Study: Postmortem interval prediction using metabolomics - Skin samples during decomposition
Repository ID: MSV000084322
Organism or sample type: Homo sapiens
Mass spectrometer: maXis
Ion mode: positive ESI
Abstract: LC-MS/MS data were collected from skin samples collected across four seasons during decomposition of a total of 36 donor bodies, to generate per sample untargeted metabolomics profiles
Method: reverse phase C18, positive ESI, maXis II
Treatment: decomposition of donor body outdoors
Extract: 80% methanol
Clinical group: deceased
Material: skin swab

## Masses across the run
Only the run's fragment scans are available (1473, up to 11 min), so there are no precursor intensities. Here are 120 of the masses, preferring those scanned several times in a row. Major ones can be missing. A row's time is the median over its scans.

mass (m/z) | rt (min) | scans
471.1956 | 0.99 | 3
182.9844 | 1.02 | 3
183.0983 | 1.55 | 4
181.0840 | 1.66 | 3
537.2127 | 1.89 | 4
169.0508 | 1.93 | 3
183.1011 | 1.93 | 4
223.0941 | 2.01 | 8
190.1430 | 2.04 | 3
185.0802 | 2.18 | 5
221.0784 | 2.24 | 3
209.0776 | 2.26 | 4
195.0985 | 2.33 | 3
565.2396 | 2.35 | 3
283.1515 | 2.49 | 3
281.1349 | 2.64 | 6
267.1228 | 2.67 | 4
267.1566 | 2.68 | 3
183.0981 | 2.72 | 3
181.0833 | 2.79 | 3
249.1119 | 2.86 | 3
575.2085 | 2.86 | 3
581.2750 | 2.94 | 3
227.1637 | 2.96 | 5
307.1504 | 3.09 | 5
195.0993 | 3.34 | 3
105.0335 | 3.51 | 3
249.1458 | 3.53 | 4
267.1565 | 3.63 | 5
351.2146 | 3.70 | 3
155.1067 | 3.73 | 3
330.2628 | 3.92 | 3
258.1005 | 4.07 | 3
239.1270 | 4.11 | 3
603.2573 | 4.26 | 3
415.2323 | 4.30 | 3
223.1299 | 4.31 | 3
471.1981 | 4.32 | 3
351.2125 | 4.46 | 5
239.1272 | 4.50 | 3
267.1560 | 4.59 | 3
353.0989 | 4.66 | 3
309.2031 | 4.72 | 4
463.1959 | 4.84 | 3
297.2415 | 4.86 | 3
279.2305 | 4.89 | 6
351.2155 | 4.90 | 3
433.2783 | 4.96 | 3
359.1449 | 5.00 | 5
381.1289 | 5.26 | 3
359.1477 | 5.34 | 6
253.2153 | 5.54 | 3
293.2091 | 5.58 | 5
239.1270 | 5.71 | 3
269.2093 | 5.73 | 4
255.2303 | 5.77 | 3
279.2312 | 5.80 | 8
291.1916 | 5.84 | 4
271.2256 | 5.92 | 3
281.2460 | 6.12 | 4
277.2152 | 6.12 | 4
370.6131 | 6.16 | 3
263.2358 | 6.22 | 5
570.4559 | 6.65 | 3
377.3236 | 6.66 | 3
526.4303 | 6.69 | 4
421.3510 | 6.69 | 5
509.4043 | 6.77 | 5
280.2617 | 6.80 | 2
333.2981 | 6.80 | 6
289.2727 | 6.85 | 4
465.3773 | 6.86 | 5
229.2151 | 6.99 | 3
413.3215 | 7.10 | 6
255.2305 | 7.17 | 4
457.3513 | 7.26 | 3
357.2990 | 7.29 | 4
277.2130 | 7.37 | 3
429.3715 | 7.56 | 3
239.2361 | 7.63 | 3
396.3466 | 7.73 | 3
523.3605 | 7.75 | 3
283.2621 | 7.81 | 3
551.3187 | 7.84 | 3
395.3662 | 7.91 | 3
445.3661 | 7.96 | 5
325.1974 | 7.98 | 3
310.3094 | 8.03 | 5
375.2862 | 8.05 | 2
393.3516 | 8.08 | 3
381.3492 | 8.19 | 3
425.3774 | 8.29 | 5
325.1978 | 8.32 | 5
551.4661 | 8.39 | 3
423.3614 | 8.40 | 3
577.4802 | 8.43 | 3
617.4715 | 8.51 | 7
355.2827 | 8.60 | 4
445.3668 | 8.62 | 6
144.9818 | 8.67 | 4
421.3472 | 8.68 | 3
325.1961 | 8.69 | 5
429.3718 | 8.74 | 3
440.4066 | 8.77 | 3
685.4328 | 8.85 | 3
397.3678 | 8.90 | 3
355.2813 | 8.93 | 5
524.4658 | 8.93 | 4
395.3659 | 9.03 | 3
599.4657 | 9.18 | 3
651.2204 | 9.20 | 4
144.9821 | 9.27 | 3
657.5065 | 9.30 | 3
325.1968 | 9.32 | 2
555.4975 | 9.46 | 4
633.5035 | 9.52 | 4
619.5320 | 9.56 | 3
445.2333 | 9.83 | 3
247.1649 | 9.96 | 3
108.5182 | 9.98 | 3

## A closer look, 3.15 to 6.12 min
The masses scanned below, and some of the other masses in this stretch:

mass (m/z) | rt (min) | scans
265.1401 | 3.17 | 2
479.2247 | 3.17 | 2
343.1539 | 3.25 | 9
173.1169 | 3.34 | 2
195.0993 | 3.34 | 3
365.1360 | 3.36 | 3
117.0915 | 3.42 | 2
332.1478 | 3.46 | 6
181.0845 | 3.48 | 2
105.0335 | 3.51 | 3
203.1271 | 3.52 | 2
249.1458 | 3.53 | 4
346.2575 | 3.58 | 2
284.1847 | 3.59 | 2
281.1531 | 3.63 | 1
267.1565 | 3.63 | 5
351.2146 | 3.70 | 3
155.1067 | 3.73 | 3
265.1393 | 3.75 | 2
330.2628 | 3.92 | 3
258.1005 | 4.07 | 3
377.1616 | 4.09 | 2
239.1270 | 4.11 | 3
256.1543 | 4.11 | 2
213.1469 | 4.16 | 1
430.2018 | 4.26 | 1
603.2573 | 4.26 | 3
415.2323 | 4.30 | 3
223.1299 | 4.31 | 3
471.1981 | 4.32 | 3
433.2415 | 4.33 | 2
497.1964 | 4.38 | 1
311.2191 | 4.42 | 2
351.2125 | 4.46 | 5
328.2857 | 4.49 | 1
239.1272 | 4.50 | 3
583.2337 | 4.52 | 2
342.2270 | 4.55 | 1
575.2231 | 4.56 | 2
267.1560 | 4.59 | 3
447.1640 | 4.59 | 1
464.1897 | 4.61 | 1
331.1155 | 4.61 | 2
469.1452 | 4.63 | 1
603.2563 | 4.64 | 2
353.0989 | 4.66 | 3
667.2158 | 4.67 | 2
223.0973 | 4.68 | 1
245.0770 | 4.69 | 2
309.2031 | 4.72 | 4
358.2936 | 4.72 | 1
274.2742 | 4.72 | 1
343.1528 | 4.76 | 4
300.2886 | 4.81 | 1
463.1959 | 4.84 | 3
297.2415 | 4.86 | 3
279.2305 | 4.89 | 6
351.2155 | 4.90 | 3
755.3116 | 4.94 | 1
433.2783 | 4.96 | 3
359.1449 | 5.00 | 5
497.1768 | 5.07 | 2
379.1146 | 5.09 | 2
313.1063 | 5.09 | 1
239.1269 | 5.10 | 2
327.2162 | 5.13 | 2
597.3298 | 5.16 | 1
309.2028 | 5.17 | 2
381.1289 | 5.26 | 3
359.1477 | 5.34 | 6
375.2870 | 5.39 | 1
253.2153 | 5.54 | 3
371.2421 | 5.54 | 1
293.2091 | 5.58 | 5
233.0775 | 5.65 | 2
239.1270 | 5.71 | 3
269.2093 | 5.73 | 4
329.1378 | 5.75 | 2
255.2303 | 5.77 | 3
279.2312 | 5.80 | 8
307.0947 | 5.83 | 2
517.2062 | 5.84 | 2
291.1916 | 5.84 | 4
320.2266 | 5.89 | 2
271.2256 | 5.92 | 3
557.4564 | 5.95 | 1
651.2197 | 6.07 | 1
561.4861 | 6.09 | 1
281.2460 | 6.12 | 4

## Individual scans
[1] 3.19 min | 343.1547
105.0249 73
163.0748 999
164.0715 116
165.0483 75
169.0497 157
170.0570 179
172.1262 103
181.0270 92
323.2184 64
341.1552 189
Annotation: Likely Di(propylene glycol) dibenzoate, CC(COCC(C)OC(=O)c1ccccc1)OC(=O)c1ccccc1 (C20H22O5, [M+H]+). This scan alone may not settle the call. (p = 0.74).
Candidates for C20H22O5 [M+H]+, with the chance of each: 74% Di(propylene glycol) dibenzoate, CC(COCC(C)OC(=O)c1ccccc1)OC(=O)c1ccccc1; 5% 2-(2-benzoyloxypropoxy)propyl benzoate, CC(COC(=O)c1ccccc1)OCC(C)OC(=O)c1ccccc1; 21% none of these
Annotated peaks: 163.0748 C10H11O2+ (piece *CC(C)OC(=O)c1ccccc1); 169.0497 C8H9O4+

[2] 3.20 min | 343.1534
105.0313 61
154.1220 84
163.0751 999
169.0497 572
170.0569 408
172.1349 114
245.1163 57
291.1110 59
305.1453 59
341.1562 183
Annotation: Likely Di(propylene glycol) dibenzoate, CC(COCC(C)OC(=O)c1ccccc1)OC(=O)c1ccccc1 (C20H22O5, [M+H]+). (p = 0.79).
Candidates for C20H22O5 [M+H]+, with the chance of each: 79% Di(propylene glycol) dibenzoate, CC(COCC(C)OC(=O)c1ccccc1)OC(=O)c1ccccc1; 21% none of these
Annotated peaks: 163.0751 C10H11O2+ (piece *CC(C)OC(=O)c1ccccc1); 169.0497 C8H9O4+; 245.1163 C15H17O3+ (loss of C5H6O2)

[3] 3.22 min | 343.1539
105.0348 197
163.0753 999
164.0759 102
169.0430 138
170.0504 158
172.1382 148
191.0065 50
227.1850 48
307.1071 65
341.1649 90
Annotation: [M+H]+ of C20H22O5; best candidate, uncertain: Di(propylene glycol) dibenzoate, CC(COCC(C)OC(=O)c1ccccc1)OC(=O)c1ccccc1. (p = 0.52).
Candidates for C20H22O5 [M+H]+, with the chance of each: 52% Di(propylene glycol) dibenzoate, CC(COCC(C)OC(=O)c1ccccc1)OC(=O)c1ccccc1; 11% 2-(2-benzoyloxypropoxy)propyl benzoate, CC(COC(=O)c1ccccc1)OCC(C)OC(=O)c1ccccc1; 5% 3-(3-benzoyloxypropoxy)propyl benzoate, O=C(OCCCOCCCOC(=O)c1ccccc1)c1ccccc1; 32% none of these
Annotated peaks: 105.0348 C7H5O+; 163.0753 C10H11O2+

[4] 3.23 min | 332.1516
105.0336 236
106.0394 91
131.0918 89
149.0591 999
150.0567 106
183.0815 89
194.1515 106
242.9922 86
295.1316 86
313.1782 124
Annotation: The ion is C18H22NO5+. This scan alone may not settle the call. (p = 0.95).
Annotated peaks: 105.0336 C7H5O+; 149.0591 C9H9O2+; 150.0567 C8H8NO2+; 183.0815 C13H11O+

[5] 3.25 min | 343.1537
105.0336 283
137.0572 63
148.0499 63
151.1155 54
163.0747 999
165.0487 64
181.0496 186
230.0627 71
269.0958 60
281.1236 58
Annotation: [M+H]+ of C20H22O5; best candidate, uncertain: Di(propylene glycol) dibenzoate, CC(COCC(C)OC(=O)c1ccccc1)OC(=O)c1ccccc1. (p = 0.60).
Candidates for C20H22O5 [M+H]+, with the chance of each: 60% Di(propylene glycol) dibenzoate, CC(COCC(C)OC(=O)c1ccccc1)OC(=O)c1ccccc1; 8% 2-(2-benzoyloxypropoxy)propyl benzoate, CC(COC(=O)c1ccccc1)OCC(C)OC(=O)c1ccccc1; 6% 3-(3-benzoyloxypropoxy)propyl benzoate, O=C(OCCCOCCCOC(=O)c1ccccc1)c1ccccc1; 26% none of these
Annotated peaks: 105.0336 C7H5O+; 163.0747 C10H11O2+; 181.0496 C9H9O4+

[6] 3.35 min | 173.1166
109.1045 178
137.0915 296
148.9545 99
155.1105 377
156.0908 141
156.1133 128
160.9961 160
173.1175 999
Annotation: The ion is C9H17O3+. This scan alone may not settle the call.

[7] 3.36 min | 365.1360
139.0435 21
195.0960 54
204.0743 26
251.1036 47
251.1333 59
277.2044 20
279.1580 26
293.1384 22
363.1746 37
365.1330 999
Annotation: The ion is C20H22NaO5+. Another ion of the same compound would help confirm this.

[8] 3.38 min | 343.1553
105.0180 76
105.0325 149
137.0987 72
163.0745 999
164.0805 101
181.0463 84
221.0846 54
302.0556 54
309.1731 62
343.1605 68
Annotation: [M+H]+ of C20H22O5; probably Di(propylene glycol) dibenzoate, CC(COCC(C)OC(=O)c1ccccc1)OC(=O)c1ccccc1 or a near isomer. (p = 0.75).
Candidates for C20H22O5 [M+H]+, with the chance of each: 43% Di(propylene glycol) dibenzoate, CC(COCC(C)OC(=O)c1ccccc1)OC(=O)c1ccccc1; 57% none of these
Annotated peaks: 105.0180 C3H5O4+; 105.0325 C7H5O+; 163.0745 C10H11O2+

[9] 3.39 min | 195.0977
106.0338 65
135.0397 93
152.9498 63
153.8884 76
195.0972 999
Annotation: Tentative composition C9H16NaO3+. This scan alone may not settle the call.

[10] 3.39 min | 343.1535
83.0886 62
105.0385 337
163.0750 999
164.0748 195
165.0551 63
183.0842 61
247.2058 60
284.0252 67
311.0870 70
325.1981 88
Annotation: [M+H]+ of C20H22O5; best candidate, uncertain: Di(propylene glycol) dibenzoate, CC(COCC(C)OC(=O)c1ccccc1)OC(=O)c1ccccc1. (p = 0.58).
Candidates for C20H22O5 [M+H]+, with the chance of each: 58% Di(propylene glycol) dibenzoate, CC(COCC(C)OC(=O)c1ccccc1)OC(=O)c1ccccc1; 8% 2-(2-benzoyloxypropoxy)propyl benzoate, CC(COC(=O)c1ccccc1)OCC(C)OC(=O)c1ccccc1; 7% 3-(3-benzoyloxypropoxy)propyl benzoate, O=C(OCCCOCCCOC(=O)c1ccccc1)c1ccccc1; 27% none of these
Annotated peaks: 163.0750 C10H11O2+; 165.0551 C9H9O3+

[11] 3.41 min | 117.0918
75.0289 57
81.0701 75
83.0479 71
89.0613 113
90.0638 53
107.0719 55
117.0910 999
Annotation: Likely formula C6H12O2 ([M+H]+, ion C6H13O2+). (p = 0.73).
Annotated peaks: 81.0701 C6H9+ (loss of 2 H2O); 83.0479 C5H7O+; 89.0613 C4H9O2+ (loss of C2H4); 117.0910 C6H13O2+ (precursor)

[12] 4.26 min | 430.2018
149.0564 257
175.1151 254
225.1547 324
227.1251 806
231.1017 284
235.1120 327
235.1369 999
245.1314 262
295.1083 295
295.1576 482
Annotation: Precursor loses C8H13NO5 to 227.1251. No confident formula. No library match.

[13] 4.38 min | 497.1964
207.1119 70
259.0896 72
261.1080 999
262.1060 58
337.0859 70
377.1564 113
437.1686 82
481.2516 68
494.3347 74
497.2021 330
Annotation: Tentative formulas, best first: C19H33N2O13+ 0.12. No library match.

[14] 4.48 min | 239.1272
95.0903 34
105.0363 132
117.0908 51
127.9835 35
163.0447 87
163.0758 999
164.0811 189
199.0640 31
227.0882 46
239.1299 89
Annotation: Likely formula C13H18O4 ([M+H]+, ion C13H19O4+). This scan alone may not settle the call. (p = 0.93).
Candidates for C13H18O4 [M+H]+, with the chance of each: 17% 1-(2-hydroxypropoxy)propan-2-yl benzoate, CC(O)COCC(C)OC(=O)c1ccccc1; 8% 1-(1-hydroxypropan-2-yloxy)propan-2-yl benzoate, CC(CO)OCC(C)OC(=O)c1ccccc1; 8% 2-(2-hydroxypropoxy)propyl benzoate, CC(O)COC(C)COC(=O)c1ccccc1; 5% 3-(3-hydroxypropoxy)propyl benzoate, O=C(OCCCOCCCO)c1ccccc1; 4% 2-(1-hydroxypropan-2-yloxy)propyl benzoate, CC(CO)OC(C)COC(=O)c1ccccc1; 58% none of these
Annotated peaks: 117.0908 C6H13O2+; 163.0758 C10H11O2+ (loss of C3H8O2); 239.1299 C13H19O4+ (precursor)

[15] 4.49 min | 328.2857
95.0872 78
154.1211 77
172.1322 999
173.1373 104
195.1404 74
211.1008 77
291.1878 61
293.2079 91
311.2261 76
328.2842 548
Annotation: Tentative composition C19H38NO3+. (p = 0.60).
Annotated peaks: 95.0872 C7H11+; 154.1211 C9H16NO+; 172.1322 C9H18NO2+; 328.2842 C19H38NO3+ (precursor)

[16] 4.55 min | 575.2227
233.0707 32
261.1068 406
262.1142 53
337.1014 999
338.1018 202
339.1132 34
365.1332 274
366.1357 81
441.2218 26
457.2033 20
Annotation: Tentative composition C31H36NaO9+. (p = 0.60).
Annotated peaks: 337.1014 C18H18NaO5+; 365.1332 C20H22NaO5+

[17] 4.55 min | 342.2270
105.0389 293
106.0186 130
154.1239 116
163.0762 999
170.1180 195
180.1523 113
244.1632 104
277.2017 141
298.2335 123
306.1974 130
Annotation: No confident formula. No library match.

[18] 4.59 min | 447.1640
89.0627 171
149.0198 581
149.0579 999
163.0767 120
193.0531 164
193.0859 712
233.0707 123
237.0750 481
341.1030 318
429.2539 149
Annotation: Tentative composition C23H27O9+. Another ion of the same compound would help confirm this. Much of the strong signal is not assigned to this ion.

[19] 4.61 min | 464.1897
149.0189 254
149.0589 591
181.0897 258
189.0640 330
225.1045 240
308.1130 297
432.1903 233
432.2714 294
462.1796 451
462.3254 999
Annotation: Tentative composition C23H30NO9+. This scan alone may not settle the call.

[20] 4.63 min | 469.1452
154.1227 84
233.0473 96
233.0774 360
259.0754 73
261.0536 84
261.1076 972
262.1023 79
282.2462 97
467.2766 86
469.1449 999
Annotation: Tentative composition C23H26NaO9+. Another ion of the same compound would help confirm this. (p = 0.73).
Annotated peaks: 233.0774 C11H14NaO4+; 259.0754 C16H12NaO2+; 261.0536 C15H10NaO3+; 261.1076 C13H18NaO4+; 469.1449 C23H26NaO9+ (precursor)

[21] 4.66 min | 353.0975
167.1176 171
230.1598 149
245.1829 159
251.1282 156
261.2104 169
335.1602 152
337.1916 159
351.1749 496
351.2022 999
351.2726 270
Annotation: Tentative composition C18H18NaO6+. Another ion of the same compound would help confirm this. Much of the strong signal is not assigned to this ion.

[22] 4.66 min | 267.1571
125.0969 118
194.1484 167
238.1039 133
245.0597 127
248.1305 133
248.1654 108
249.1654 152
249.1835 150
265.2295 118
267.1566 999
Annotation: Tentative composition C15H23O4+. This scan alone may not settle the call. Much of the strong signal is not assigned to this ion.

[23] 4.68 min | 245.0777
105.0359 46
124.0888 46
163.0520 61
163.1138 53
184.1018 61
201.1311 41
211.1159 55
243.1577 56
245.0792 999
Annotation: The ion is C12H14NaO4+. Another ion of the same compound would help confirm this.

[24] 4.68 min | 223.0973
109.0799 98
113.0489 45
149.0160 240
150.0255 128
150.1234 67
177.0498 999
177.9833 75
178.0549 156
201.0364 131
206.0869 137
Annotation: The ion is C12H15O4+. This scan alone may not settle the call. Much of the strong signal is not assigned to this ion.

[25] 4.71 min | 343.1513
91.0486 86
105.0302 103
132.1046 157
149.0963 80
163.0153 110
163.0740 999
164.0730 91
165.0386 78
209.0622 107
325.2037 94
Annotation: [M+H]+ of C20H22O5; a weak lead is Di(propylene glycol) dibenzoate, CC(COCC(C)OC(=O)c1ccccc1)OC(=O)c1ccccc1 or something close to it. This scan alone may not settle the call. (p = 0.69).
Candidates for C20H22O5 [M+H]+, with the chance of each: 35% Di(propylene glycol) dibenzoate, CC(COCC(C)OC(=O)c1ccccc1)OC(=O)c1ccccc1; 9% 2-(2-benzoyloxypropoxy)propyl benzoate, CC(COC(=O)c1ccccc1)OCC(C)OC(=O)c1ccccc1; 5% 3-(3-benzoyloxypropoxy)propyl benzoate, O=C(OCCCOCCCOC(=O)c1ccccc1)c1ccccc1; 51% none of these
Annotated peaks: 149.0963 C10H13O+; 163.0740 C10H11O2+

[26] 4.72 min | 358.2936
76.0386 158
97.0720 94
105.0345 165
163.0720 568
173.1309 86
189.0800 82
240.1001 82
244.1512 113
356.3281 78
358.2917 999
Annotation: Small ions: 76.0386 C2H6NO2+. No confident formula. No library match.

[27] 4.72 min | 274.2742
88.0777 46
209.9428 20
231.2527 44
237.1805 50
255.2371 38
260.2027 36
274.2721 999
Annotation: Tentative composition C16H36NO2+. This scan alone may not settle the call.

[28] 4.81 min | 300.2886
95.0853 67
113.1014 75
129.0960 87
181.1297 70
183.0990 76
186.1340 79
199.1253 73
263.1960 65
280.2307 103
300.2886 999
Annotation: Tentative composition C18H38NO2+. This scan alone may not settle the call.

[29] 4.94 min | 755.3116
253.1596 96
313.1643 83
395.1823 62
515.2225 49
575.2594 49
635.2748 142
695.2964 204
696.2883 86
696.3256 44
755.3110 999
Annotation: Precursor loses C2H4O2 to 695.2964. No confident formula. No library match.

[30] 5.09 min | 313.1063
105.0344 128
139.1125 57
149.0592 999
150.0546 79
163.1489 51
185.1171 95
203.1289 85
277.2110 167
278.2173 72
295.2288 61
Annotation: Tentative composition C18H17O5+. (p = 0.60).
Annotated peaks: 105.0344 C7H5O+; 149.0592 C9H9O2+

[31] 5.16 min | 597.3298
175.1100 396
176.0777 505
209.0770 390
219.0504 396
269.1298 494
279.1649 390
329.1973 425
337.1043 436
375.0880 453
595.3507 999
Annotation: Tentative composition C29H50NaO11+. Another ion of the same compound would help confirm this. (p = 0.52).
Annotated peaks: 209.0770 C9H14NaO4+; 219.0504 C8H11O7+; 375.0880 C13H20NaO11+

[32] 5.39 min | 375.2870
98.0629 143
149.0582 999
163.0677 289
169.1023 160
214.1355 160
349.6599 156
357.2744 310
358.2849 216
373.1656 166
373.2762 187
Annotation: Tentative composition C24H39O3+.

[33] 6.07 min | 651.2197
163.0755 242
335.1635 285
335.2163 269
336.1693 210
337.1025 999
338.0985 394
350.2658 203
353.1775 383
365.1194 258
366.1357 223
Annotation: The ion is C36H36NaO10+. This scan alone may not settle the call. (p = 0.92).
Annotated peaks: 163.0755 C10H11O2+

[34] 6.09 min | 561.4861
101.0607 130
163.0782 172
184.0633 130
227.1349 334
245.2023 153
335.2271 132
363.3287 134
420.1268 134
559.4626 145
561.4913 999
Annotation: Tentative composition C36H65O4+. Another ion of the same compound would help confirm this. Much of the strong signal is not assigned to this ion.

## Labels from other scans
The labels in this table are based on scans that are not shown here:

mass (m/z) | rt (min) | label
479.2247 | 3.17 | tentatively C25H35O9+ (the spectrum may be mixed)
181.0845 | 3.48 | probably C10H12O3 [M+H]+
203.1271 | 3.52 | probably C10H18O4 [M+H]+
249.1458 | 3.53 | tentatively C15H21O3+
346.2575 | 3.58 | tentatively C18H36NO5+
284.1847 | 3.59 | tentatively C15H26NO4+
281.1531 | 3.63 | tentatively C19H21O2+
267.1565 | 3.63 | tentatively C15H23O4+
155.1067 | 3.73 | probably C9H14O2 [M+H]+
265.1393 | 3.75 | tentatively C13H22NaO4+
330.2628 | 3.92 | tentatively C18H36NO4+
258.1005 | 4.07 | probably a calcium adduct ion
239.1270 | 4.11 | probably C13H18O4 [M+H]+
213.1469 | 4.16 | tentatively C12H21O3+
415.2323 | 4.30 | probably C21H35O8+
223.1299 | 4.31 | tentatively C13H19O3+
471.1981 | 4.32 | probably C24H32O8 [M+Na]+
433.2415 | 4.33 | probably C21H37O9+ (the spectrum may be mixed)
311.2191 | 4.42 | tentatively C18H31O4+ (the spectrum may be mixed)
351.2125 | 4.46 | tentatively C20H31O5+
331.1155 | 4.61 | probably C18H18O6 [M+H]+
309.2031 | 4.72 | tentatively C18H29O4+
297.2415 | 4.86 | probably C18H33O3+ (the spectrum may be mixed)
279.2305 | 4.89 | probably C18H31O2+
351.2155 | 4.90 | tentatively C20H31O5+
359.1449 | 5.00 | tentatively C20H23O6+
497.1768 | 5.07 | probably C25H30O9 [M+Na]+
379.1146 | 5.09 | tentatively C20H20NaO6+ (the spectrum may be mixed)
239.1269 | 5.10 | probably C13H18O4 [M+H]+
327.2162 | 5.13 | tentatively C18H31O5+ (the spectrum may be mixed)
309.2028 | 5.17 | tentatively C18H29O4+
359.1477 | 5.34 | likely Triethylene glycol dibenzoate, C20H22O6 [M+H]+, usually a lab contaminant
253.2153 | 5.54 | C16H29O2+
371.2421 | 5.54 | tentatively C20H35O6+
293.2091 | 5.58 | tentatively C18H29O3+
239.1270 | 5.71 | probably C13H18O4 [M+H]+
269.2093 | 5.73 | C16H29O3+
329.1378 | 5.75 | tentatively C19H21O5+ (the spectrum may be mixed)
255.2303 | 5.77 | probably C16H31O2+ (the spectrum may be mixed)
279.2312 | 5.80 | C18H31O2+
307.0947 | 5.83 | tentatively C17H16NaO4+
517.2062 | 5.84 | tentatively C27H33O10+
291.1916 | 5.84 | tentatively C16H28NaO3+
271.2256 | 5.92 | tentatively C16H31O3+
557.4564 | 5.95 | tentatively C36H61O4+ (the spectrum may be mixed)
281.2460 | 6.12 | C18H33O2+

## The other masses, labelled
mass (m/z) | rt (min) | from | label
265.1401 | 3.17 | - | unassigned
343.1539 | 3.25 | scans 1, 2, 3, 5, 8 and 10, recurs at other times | likely Di(propylene glycol) dibenzoate, C20H22O5 [M+H]+, usually a lab contaminant (perhaps background, or a peak's tail)
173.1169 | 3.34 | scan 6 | probably C9H17O3+
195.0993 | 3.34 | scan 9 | tentatively C9H16NaO3+
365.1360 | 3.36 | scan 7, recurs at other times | probably C20H22NaO5+ (perhaps background, or a peak's tail)
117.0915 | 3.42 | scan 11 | probably C6H12O2 [M+H]+
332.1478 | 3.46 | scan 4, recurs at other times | probably C18H22NO5+ (perhaps background, or a peak's tail)
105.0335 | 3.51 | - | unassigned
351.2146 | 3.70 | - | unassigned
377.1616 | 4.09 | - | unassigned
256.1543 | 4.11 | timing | probably [M+NH4]+ of the molecule that gives 239.1270 (C13H18O4)
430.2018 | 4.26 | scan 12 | unassigned
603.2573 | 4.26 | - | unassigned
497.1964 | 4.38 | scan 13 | unassigned
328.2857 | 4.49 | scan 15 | tentatively C19H38NO3+
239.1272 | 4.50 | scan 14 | probably C13H18O4 [M+H]+
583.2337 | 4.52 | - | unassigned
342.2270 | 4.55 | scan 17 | unassigned
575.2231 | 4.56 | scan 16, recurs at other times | tentatively C31H36NaO9+ (perhaps background, or a peak's tail)
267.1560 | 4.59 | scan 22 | tentatively C15H23O4+ (the spectrum may be mixed)
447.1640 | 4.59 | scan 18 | tentatively C23H27O9+ (the spectrum may be mixed)
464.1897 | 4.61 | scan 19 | tentatively C23H30NO9+
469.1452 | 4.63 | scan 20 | tentatively C23H26NaO9+
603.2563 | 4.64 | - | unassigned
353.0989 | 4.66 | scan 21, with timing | probably [M+Na]+ of the molecule that gives 331.1155 (C18H18O6)
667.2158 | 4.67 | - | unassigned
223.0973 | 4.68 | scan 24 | probably C12H15O4+ (the spectrum may be mixed)
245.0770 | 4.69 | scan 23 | probably C12H14NaO4+
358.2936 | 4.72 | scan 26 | unassigned
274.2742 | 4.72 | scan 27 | tentatively C16H36NO2+
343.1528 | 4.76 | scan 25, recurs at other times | tentatively Di(propylene glycol) dibenzoate or an isomer, C20H22O5 [M+H]+, usually a lab contaminant (perhaps background, or a peak's tail)
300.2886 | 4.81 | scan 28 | tentatively C18H38NO2+
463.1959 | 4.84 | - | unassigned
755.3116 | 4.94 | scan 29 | unassigned
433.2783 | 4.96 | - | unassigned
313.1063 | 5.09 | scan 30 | tentatively C18H17O5+
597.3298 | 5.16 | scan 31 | tentatively C29H50NaO11+
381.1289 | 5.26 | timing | probably [M+Na]+ of the molecule that gives 359.1477 (likely Triethylene glycol dibenzoate), usually a lab contaminant
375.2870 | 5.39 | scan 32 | tentatively C24H39O3+
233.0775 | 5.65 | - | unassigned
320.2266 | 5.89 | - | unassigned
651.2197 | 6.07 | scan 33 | probably C36H36NaO10+
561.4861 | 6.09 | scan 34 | tentatively C36H65O4+ (the spectrum may be mixed)

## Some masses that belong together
- At 4.11 min, 2 masses probably come from one molecule, C13H18O4: 239.1270 [M+H]+ and 256.1543 [M+NH4]+.
- At 4.61 min, 2 masses probably come from one molecule, C18H18O6: 331.1155 [M+H]+ and 353.0989 [M+Na]+.
- At 5.34 min, 2 masses probably come from one molecule, likely Triethylene glycol dibenzoate (C20H22O6), usually a lab contaminant: 359.1477 [M+H]+ and 381.1289 [M+Na]+.